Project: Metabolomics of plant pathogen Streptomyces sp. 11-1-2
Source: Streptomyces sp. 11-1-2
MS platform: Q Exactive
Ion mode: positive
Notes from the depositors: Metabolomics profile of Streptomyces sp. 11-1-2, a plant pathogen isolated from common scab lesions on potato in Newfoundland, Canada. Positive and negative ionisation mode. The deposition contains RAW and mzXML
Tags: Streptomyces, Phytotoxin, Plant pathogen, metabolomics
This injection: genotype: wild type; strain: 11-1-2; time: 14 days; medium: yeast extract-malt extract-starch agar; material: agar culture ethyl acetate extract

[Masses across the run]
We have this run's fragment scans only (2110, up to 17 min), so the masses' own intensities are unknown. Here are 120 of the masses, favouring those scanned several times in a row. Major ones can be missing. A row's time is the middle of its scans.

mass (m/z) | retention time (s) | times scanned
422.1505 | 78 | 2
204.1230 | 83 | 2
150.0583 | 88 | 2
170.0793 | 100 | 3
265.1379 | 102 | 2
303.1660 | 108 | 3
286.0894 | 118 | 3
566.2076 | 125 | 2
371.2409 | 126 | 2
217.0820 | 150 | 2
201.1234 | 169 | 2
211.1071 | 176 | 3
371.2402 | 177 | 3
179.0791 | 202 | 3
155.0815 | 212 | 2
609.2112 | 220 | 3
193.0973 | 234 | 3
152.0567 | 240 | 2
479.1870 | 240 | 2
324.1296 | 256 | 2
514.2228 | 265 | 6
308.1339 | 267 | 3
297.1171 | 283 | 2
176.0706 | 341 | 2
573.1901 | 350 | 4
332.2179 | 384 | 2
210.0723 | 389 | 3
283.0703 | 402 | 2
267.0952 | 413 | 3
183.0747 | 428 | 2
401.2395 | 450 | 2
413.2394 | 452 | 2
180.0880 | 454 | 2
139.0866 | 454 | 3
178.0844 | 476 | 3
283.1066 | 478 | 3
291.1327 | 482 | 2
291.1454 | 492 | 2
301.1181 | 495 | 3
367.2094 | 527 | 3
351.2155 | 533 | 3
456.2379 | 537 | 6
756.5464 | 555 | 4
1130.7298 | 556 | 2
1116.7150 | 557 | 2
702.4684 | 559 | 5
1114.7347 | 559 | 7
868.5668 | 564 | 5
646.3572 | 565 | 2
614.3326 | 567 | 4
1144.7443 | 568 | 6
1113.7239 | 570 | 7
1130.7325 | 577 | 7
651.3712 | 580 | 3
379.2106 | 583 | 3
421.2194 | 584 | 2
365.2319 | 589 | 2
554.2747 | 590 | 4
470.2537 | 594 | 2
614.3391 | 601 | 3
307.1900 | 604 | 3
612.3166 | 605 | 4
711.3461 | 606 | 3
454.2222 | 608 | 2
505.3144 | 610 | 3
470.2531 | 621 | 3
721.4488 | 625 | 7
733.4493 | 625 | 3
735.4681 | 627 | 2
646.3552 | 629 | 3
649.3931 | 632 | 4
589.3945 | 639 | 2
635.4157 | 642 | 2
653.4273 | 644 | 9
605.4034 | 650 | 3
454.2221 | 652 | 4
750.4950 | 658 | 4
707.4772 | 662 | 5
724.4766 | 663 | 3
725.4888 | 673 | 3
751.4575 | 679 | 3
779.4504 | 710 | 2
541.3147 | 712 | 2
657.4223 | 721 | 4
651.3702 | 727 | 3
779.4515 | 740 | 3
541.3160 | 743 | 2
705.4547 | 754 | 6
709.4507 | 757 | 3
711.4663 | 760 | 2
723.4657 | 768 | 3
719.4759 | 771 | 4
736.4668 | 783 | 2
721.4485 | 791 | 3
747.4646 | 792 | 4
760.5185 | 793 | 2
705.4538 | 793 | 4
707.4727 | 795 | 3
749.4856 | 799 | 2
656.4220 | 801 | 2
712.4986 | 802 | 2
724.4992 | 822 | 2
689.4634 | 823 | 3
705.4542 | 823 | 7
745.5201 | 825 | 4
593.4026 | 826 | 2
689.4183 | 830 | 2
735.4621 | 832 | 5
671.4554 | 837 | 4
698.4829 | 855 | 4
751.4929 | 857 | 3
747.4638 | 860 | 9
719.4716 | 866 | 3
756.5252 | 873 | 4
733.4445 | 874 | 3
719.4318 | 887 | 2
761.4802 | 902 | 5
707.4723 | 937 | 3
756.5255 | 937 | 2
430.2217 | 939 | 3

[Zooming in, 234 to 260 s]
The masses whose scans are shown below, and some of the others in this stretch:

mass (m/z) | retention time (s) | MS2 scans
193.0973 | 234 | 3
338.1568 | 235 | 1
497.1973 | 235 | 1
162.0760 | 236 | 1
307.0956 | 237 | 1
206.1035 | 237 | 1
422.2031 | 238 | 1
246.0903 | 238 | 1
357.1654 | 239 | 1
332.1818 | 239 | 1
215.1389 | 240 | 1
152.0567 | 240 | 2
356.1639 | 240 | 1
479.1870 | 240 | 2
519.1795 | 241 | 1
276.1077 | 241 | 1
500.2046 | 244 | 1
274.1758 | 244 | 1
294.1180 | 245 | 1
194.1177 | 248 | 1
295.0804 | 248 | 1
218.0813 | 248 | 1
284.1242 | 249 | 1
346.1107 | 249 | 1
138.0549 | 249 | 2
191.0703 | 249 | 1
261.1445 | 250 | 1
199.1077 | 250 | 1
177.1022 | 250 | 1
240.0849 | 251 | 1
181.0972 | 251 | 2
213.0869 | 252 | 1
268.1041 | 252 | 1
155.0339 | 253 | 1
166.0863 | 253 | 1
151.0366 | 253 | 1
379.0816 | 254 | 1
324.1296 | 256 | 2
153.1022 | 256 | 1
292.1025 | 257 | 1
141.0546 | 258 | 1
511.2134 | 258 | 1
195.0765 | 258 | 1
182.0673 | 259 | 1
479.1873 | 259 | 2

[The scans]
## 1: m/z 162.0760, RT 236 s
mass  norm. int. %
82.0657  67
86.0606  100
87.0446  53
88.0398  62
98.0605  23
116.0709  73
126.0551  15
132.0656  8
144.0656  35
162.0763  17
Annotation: Ion formula C6H12NO4+; adduct and structure open. Confidence 1.00. Likely class: Carboxylic acids and derivatives.
Annotated peaks:
162.0763: precursor
144.0656: C6H10NO3+
132.0656: C5H10NO3+
126.0551: C6H8NO2+
116.0709: C5H10NO2+
98.0605: C5H8NO+
88.0398: C3H6NO2+
87.0446: C4H7O2+
86.0606: C4H8NO+
82.0657: C5H8N+

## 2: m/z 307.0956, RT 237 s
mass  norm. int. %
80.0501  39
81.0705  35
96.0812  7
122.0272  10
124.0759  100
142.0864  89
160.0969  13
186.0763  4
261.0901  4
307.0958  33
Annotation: Ion C11H19N2O6S+, likely [M+H]+ of C11H18N2O6S; structure open. Confidence 0.87.
Annotated peaks:
307.0958: precursor
261.0901: C10H17N2O4S+
186.0763: C8H12NO4+
160.0969: C7H14NO3+
142.0864: C7H12NO2+
124.0759: C7H10NO+
122.0272: C3H8NO2S+
96.0812: C6H10N+
81.0705: C6H9+
80.0501: C5H6N+

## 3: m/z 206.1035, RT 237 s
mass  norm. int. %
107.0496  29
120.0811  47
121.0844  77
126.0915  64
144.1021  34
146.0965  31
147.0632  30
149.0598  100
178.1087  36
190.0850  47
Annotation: Precursor loses CO to 178.1087. Small ions: 146.0965 C10H12N+, 144.1021 C7H14NO2+, 126.0915 C7H12NO+. No formula scored well. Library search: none.

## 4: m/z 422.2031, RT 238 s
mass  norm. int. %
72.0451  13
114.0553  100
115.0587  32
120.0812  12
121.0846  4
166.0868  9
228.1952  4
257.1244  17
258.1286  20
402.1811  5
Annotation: Small ions: 166.0868 C9H12NO2+, 120.0812 C8H10N+, 114.0553 C5H8NO2+. No formula scored well. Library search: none.

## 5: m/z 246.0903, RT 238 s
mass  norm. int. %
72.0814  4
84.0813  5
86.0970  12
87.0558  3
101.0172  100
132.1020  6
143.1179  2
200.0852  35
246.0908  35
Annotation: Ion C9H16N3O3S+, likely [M+H]+ of C9H15N3O3S; structure open. Confidence 0.84.
Candidates for C9H15N3O3S [M+H]+, with the chance of each:
CC(C)C(NC(=O)C1CSC(N)=N1)C(=O)O (in silico), p=21%
other, p=79%
Annotated peaks:
246.0908: precursor
200.0852: C8H14N3OS+
132.1020: C6H14NO2+
101.0172: C3H5N2S+
86.0970: C5H12N+
84.0813: C5H10N+

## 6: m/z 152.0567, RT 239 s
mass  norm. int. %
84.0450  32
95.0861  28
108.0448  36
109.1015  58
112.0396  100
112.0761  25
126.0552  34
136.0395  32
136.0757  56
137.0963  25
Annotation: Ion formula C5H6N5O+; adduct and structure open. A better scan would help confirm this. Some main peaks are unassigned, so the spectrum may be mixed.

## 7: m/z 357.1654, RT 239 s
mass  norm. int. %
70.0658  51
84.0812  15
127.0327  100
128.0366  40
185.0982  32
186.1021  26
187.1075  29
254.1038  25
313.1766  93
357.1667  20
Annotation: Precursor loses CO2 to 313.1766. Small ions: 84.0812 C5H10N+. Often a marker: 84.0812 (lysine or pipecolate immonium); isomers are possible. No formula scored well. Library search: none.

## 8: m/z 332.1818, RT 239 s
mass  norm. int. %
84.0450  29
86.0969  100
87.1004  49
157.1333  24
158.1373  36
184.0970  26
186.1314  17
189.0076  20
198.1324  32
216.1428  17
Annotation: Small ions: 86.0969 C5H12N+. Often a marker: 86.0969 (leucine or isoleucine immonium); isomers are possible. No formula scored well. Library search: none.

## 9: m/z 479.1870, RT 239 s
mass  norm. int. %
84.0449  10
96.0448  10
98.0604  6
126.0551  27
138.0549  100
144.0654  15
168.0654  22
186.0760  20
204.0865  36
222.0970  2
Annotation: [M+H-H2O]+ of C19H32N2O13; probably (NAG)(NAM)-None, CC(=O)NC1C(OC2C(CO)OC(O)C(NC(C)=O)C2OC(C)C(=O)O)OC(CO)C(O)C1O or a near isomer. Confidence 0.82.
Candidates, with the chance of each:
(NAG)(NAM)-None, CC(=O)NC1C(OC2C(CO)OC(O)C(NC(C)=O)C2OC(C)C(=O)O)OC(CO)C(O)C1O as [M+H-H2O]+, p=35%
(NAG)(anNAM)-None, CC(=O)NC1C(OC2C3COC(O3)C(NC(C)=O)C2OC(C)C(=O)O)OC(CO)C(O)C1O as [M+H]+, p=7%
beta-MurNAc-(1->4)-GlcpNAc, CC(=O)NC1C(O)OC(CO)C(OC2OC(CO)C(O)C(OC(C)C(=O)O)C2NC(C)=O)C1O as [M+H-H2O]+, p=7%
CC(=O)NC1C(OC(=O)C(C)OC2C(O)C(CO)OC(O)C2NC(C)=O)OC(CO)C(O)C1O as [M+H-H2O]+, p=3%
other, p=48%
Annotated peaks:
204.0865: C8H14NO5+
186.0760: C8H12NO4+
168.0654: C8H10NO3+
144.0654: C6H10NO3+
138.0549: C7H8NO2+
126.0551: C6H8NO2+
98.0604: C5H8NO+
96.0448: C5H6NO+
84.0449: C4H6NO+

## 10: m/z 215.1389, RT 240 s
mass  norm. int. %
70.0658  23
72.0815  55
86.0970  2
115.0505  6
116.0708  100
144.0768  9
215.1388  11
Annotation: [M+H]+ of C10H18N2O3; probably Valylproline, CC(C)C(N)C(=O)N1CCCC1C(=O)O or a near isomer. Confidence 0.76.
Annotated peaks:
215.1388: precursor
116.0708: C5H10NO2+
115.0505: C4H7N2O2+
72.0815: C4H10N+
70.0658: C4H8N+

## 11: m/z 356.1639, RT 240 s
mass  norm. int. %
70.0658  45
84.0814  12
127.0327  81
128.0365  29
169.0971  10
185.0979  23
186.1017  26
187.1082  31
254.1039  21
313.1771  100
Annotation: Small ions: 169.0971 C8H13N2O2+, 84.0814 C5H10N+. No formula scored well. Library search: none.

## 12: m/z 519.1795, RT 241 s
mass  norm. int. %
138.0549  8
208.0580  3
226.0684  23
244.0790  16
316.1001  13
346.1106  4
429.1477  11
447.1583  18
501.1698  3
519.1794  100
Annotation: Likely (NAG)(NAM)-None, CC(=O)NC1C(OC2C(CO)OC(O)C(NC(C)=O)C2OC(C)C(=O)O)OC(CO)C(O)C1O (C19H32N2O13, [M+Na]+). Confidence 0.75.
Candidates for C19H32N2O13 [M+Na]+, with the chance of each:
(NAG)(NAM)-None, CC(=O)NC1C(OC2C(CO)OC(O)C(NC(C)=O)C2OC(C)C(=O)O)OC(CO)C(O)C1O, p=75%
CC(=O)NC(C=O)C(OC(C)C(=O)O)C(OC1OC(CO)C(O)C(O)C1NC(C)=O)C(O)CO, p=10%
beta-MurNAc-(1->4)-GlcpNAc, CC(=O)NC1C(O)OC(CO)C(OC2OC(CO)C(O)C(OC(C)C(=O)O)C2NC(C)=O)C1O, p=3%
other, p=12%
Annotated peaks:
519.1794: precursor
501.1698: C19H30N2NaO12+
447.1583: C16H28N2NaO11+
429.1477: C16H26N2NaO10+
346.1106: C12H21NNaO9+
316.1001: C11H19NNaO8+
244.0790: C8H15NNaO6+
226.0684: C8H13NNaO5+
208.0580: C8H11NNaO4+
138.0549: C7H8NO2+

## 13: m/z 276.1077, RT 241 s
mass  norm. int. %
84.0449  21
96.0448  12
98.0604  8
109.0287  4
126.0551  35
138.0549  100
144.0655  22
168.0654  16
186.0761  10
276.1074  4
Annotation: [M+H-H2O]+ of C11H19NO8; probably N-Acetylmuramic Acid, CC(=O)NC1C(O)OC(CO)C(O)C1OC(C)C(=O)O or a near isomer. Confidence 0.82.
Candidates, with the chance of each:
N-Acetylmuramic Acid, CC(=O)NC1C(O)OC(CO)C(O)C1OC(C)C(=O)O as [M+H-H2O]+, p=44%
CC(O)=NC1C2OCC(O2)C(O)C1OC(C)C(=O)O as [M+H]+, p=13%
other, p=43%
Annotated peaks:
276.1074: precursor
186.0761: C8H12NO4+
168.0654: C8H10NO3+
144.0655: C6H10NO3+
138.0549: C7H8NO2+
126.0551: C6H8NO2+
98.0604: C5H8NO+
96.0448: C5H6NO+
84.0449: C4H6NO+

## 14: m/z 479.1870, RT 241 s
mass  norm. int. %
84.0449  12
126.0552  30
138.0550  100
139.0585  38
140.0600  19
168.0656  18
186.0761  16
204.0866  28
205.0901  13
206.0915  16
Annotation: [M+H-H2O]+ of C19H32N2O13; probably (NAG)(NAM)-None, CC(=O)NC1C(OC2C(CO)OC(O)C(NC(C)=O)C2OC(C)C(=O)O)OC(CO)C(O)C1O or a near isomer. Confidence 0.78. Likely class: Organooxygen compounds.
Candidates, with the chance of each:
(NAG)(NAM)-None, CC(=O)NC1C(OC2C(CO)OC(O)C(NC(C)=O)C2OC(C)C(=O)O)OC(CO)C(O)C1O as [M+H-H2O]+, p=10%
(NAG)(anNAM)-None, CC(=O)NC1C(OC2C3COC(O3)C(NC(C)=O)C2OC(C)C(=O)O)OC(CO)C(O)C1O as [M+H]+, p=4%
other, p=86%
Annotated peaks:
204.0866: C8H14NO5+
186.0761: C8H12NO4+
168.0656: C8H10NO3+
138.0550: C7H8NO2+
126.0552: C6H8NO2+
84.0449: C4H6NO+

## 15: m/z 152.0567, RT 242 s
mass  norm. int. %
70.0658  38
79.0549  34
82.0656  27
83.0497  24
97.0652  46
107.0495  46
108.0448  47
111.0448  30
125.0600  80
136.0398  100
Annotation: Tentative composition C5H6N5O+. This spectrum alone may not be enough to confirm it. Some main peaks are unassigned, so the spectrum may be mixed.

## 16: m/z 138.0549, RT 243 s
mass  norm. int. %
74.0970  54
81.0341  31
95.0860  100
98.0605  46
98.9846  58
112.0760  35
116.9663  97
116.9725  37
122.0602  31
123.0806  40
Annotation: Tentative composition C7H8NO2+. Possibly formed in the source. Some main peaks are unassigned, so the spectrum may be mixed.

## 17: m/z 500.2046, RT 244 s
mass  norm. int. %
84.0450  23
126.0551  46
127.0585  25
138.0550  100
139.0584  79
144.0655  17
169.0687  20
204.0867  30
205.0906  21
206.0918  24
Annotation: Small ions: 144.0655 C6H10NO3+, 138.0550 C7H8NO2+, 126.0551 C6H8NO2+. No formula scored well. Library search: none.

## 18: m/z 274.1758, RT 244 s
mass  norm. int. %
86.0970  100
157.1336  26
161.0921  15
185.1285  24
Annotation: Ion C12H24N3O4+, likely [M+H]+ of C12H23N3O4; structure open. Confidence 0.99.
Candidates for C12H23N3O4 [M+H]+, with the chance of each:
Ile-Ala-Ala, CCC(C)C(N)C(=O)NC(C)C(=O)NC(C)C(=O)O, p=13%
Leu-Ala-Ala, CC(C)CC(N)C(=O)NC(C)C(=O)NC(C)C(=O)O, p=7%
Ala-Ile-Ala, CCC(C)C(NC(=O)C(C)N)C(=O)NC(C)C(=O)O, p=5%
Ala-Leu-Ala, CC(C)CC(NC(=O)C(C)N)C(=O)NC(C)C(=O)O, p=3%
other, p=72%
Annotated peaks:
185.1285: C9H17N2O2+
161.0921: C6H13N2O3+
157.1336: C8H17N2O+
86.0970: C5H12N+

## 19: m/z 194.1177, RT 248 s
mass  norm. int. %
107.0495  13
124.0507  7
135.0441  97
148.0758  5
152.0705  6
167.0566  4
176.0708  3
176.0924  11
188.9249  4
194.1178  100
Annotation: Ion formula C11H16NO2+; adduct and structure open. Confidence 1.00.
Annotated peaks:
194.1178: precursor
152.0705: C8H10NO2+
148.0758: C9H10NO+
135.0441: C8H7O2+
107.0495: C7H7O+

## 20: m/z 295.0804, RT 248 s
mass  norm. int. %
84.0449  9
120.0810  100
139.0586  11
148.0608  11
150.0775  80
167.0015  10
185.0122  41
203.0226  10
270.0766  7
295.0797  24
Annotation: Small ions: 150.0775 C6H8N5+, 148.0608 C5H10NO4+, 120.0810 C8H10N+, 84.0449 C4H6NO+. Often a marker: 120.0810 (phenylalanine immonium); isomers are possible. No formula scored well. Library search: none.

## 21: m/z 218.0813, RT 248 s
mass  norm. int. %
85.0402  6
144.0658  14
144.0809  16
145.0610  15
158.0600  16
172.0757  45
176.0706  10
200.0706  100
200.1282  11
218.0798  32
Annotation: Ion C12H12NO3+, likely [M+H]+ of C12H11NO3; structure open. Confidence 0.84.
Annotated peaks:
218.0798: precursor
200.0706: C12H10NO2+
176.0706: C10H10NO2+
172.0757: C11H10NO+
158.0600: C10H8NO+
144.0809: C10H10N+

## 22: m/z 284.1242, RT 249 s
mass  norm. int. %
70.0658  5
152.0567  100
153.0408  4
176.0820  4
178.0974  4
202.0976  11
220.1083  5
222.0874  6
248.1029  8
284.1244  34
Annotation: Tentative composition C12H18N3O5+. This spectrum alone may not be enough to confirm it.

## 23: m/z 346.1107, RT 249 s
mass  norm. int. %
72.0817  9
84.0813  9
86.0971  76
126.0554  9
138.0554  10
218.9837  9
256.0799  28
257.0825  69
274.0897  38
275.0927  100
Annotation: Ion C12H21NNaO9+, likely [M+Na]+ of C12H21NO9; structure open.

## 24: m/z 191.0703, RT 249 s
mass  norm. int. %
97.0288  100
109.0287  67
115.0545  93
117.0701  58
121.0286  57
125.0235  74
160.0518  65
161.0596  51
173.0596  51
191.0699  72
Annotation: Ion formula C11H11O3+; adduct and structure open. Confidence 1.00.
Annotated peaks:
191.0699: precursor
173.0596: C11H9O2+
161.0596: C10H9O2+
160.0518: C10H8O2+•
125.0235: C6H5O3+
121.0286: C7H5O2+
117.0701: C9H9+
115.0545: C9H7+
109.0287: C6H5O2+
97.0288: C5H5O2+

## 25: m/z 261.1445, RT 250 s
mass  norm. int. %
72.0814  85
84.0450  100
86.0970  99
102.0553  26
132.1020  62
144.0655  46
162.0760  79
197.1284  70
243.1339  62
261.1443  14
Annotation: Ion C11H21N2O5+, likely [M+H]+ of C11H20N2O5; structure open. Confidence 0.96. Likely class: Carboxylic acids and derivatives.
Annotated peaks:
261.1443: precursor
243.1339: C11H19N2O4+
197.1284: C10H17N2O2+
162.0760: C6H12NO4+
144.0655: C6H10NO3+
132.1020: C6H14NO2+
102.0553: C4H8NO2+
86.0970: C5H12N+
84.0450: C4H6NO+
72.0814: C4H10N+

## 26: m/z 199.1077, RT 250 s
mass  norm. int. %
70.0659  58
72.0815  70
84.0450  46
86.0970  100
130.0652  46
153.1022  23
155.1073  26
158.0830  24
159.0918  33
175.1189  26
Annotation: Ion formula C9H15N2O3+; adduct and structure open. Confidence 0.99.
Annotated peaks:
153.1022: C8H13N2O+
86.0970: C5H12N+
84.0450: C4H6NO+
72.0815: C4H10N+
70.0659: C4H8N+

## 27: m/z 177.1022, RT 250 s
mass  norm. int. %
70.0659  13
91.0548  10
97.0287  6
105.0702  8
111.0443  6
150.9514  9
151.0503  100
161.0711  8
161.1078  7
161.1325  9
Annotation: Tentative composition C10H13N2O+. Some main peaks are unassigned, so the spectrum may be mixed.

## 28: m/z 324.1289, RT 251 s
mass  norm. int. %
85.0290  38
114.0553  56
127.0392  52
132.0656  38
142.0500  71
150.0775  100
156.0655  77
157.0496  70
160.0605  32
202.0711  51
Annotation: Tentative composition C12H22NO9+. Confidence 0.81.
Annotated peaks:
202.0711: C8H12NO5+
160.0605: C6H10NO4+
157.0496: C7H9O4+
156.0655: C7H10NO3+
142.0500: C6H8NO3+
132.0656: C5H10NO3+
127.0392: C6H7O3+
114.0553: C5H8NO2+
85.0290: C4H5O2+

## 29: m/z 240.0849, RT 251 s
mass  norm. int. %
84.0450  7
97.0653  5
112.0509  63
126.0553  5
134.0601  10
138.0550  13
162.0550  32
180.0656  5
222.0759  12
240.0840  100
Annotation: Precursor loses H2O to 222.0759. Small ions: 138.0550 C7H8NO2+, 126.0553 C6H8NO2+, 112.0509 C4H6N3O+, 97.0653 C6H9O+, 84.0450 C4H6NO+. No formula scored well. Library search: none.

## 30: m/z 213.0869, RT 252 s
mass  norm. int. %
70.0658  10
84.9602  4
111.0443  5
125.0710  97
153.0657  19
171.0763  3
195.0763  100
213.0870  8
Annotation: [M+H]+ of C9H12N2O4; a weak lead is O=C(O)CC1NC(=O)C2CCCN2C1=O or something close to it. Confidence 0.57. Likely class: Carboxylic acids and derivatives.
Annotated peaks:
213.0870: precursor
195.0763: C9H11N2O3+
153.0657: C7H9N2O2+
125.0710: C6H9N2O+
111.0443: C6H7O2+
70.0658: C4H8N+

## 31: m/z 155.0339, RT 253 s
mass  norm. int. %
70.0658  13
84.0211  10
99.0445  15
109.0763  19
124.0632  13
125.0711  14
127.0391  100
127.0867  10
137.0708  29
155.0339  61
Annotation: Precursor loses CO to 127.0391. Small ions: 127.0391 C6H7O3+, 99.0445 C5H7O2+. No formula scored well. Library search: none.

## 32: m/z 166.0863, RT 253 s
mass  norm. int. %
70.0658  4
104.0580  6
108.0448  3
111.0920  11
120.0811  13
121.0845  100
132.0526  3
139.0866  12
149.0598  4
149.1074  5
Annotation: Ion C9H12NO2+, likely [M+H]+ of C9H11NO2; structure open. Some main peaks are unassigned, so the spectrum may be mixed.

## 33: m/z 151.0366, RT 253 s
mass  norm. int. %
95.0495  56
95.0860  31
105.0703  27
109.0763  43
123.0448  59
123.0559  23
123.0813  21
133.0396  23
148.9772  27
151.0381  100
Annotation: Tentative composition C6H8NaO3+. Another ion of the same compound would help confirm this.

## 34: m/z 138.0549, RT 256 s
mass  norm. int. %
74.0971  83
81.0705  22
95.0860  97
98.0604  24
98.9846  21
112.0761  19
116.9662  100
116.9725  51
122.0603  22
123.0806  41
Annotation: Tentative composition C7H8NO2+. Possibly formed in the source. Some main peaks are unassigned, so the spectrum may be mixed.

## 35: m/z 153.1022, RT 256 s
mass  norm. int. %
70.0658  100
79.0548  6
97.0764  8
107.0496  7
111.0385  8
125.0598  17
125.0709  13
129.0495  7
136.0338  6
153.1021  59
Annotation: Ion C8H13N2O+, likely [M+H]+ of C8H12N2O; structure open. Confidence 0.84.
Candidates for C8H12N2O [M+H]+, with the chance of each:
N-prop-2-ynylpyrrolidine-2-carboxamide, C#CCNC(=O)C1CCCN1, p=37%
other, p=63%
Annotated peaks:
153.1021: precursor
125.0709: C6H9N2O+
107.0496: C7H7O+
97.0764: C5H9N2+
79.0548: C6H7+
70.0658: C4H8N+

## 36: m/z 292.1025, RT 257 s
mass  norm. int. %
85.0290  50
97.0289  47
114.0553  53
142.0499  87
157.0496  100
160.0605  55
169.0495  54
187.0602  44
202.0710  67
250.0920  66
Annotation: Ion formula C11H18NO8+; adduct and structure open. Confidence 1.00.
Annotated peaks:
250.0920: C9H16NO7+
202.0710: C8H12NO5+
187.0602: C8H11O5+
169.0495: C8H9O4+
160.0605: C6H10NO4+
157.0496: C7H9O4+
142.0499: C6H8NO3+
114.0553: C5H8NO2+
97.0289: C5H5O2+
85.0290: C4H5O2+

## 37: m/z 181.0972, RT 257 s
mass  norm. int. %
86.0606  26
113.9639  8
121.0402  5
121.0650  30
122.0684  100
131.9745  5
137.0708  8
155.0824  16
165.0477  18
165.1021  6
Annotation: Ion formula C9H13N2O2+; adduct and structure open. A better scan would help confirm this. Some main peaks are unassigned, so the spectrum may be mixed.

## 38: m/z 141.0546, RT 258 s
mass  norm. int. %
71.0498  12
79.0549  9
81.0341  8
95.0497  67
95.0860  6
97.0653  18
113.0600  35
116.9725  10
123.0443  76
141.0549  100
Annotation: Ion C7H9O3+, likely [M+H]+ of C7H8O3; structure open. Confidence 0.96.
Annotated peaks:
141.0549: precursor
123.0443: C7H7O2+
113.0600: C6H9O2+
97.0653: C6H9O+
95.0497: C6H7O+
81.0341: C5H5O+
79.0549: C6H7+
71.0498: C4H7O+

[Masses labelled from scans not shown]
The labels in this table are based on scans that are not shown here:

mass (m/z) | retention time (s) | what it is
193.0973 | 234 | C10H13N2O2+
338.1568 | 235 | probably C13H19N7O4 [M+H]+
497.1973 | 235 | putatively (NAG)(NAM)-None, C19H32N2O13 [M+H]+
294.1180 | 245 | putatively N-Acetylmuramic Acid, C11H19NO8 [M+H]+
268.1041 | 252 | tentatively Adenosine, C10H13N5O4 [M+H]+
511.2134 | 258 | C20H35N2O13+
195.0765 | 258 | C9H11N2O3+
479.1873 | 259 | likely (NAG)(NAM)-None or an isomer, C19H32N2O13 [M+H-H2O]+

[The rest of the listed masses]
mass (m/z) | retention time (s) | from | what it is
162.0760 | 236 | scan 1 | C6H12NO4+
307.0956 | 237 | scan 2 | probably C11H18N2O6S [M+H]+
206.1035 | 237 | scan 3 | unknown
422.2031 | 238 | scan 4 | unknown
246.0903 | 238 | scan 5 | probably C9H15N3O3S [M+H]+
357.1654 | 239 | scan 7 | unknown
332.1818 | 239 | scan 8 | unknown
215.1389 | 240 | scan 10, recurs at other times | likely Valylproline or an isomer, C10H18N2O3 [M+H]+ (perhaps background, or a peak's tail)
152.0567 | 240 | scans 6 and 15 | probably C5H6N5O+ (the spectrum may be mixed)
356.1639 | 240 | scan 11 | unknown
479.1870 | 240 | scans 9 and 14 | likely (NAG)(NAM)-None or an isomer, C19H32N2O13 [M+H-H2O]+
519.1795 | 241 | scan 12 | likely (NAG)(NAM)-None, C19H32N2O13 [M+Na]+
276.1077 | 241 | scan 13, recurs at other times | likely N-Acetylmuramic Acid or an isomer, C11H19NO8 [M+H-H2O]+ (perhaps background, or a peak's tail)
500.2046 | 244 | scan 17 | unknown
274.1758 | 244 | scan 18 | probably C12H23N3O4 [M+H]+
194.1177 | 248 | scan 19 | C11H16NO2+
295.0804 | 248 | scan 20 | unknown
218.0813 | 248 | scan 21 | probably C12H11NO3 [M+H]+
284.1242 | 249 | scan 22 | tentatively C12H18N3O5+
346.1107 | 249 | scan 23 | probably C12H21NO9 [M+Na]+
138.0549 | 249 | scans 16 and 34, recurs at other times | tentatively C7H8NO2+ (the spectrum may be mixed) (perhaps background, or a peak's tail)
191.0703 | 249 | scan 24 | C11H11O3+
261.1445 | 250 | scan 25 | probably C11H20N2O5 [M+H]+
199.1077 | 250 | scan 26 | C9H15N2O3+
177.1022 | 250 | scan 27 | tentatively C10H13N2O+ (the spectrum may be mixed)
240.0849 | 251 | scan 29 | unknown
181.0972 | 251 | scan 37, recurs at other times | probably C9H13N2O2+ (the spectrum may be mixed) (perhaps background, or a peak's tail)
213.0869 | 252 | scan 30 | tentatively O=C(O)CC1NC(=O)C2CCCN2C1=O or an isomer, C9H12N2O4 [M+H]+
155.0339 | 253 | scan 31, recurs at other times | unknown (perhaps background, or a peak's tail)
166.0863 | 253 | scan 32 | probably C9H11NO2 [M+H]+ (the spectrum may be mixed)
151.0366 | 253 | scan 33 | tentatively C6H8NaO3+
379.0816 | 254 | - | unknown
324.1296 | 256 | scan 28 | tentatively C12H22NO9+
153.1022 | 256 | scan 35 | probably C8H12N2O [M+H]+
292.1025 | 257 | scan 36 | C11H18NO8+
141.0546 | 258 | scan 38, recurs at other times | probably C7H8O3 [M+H]+ (perhaps background, or a peak's tail)
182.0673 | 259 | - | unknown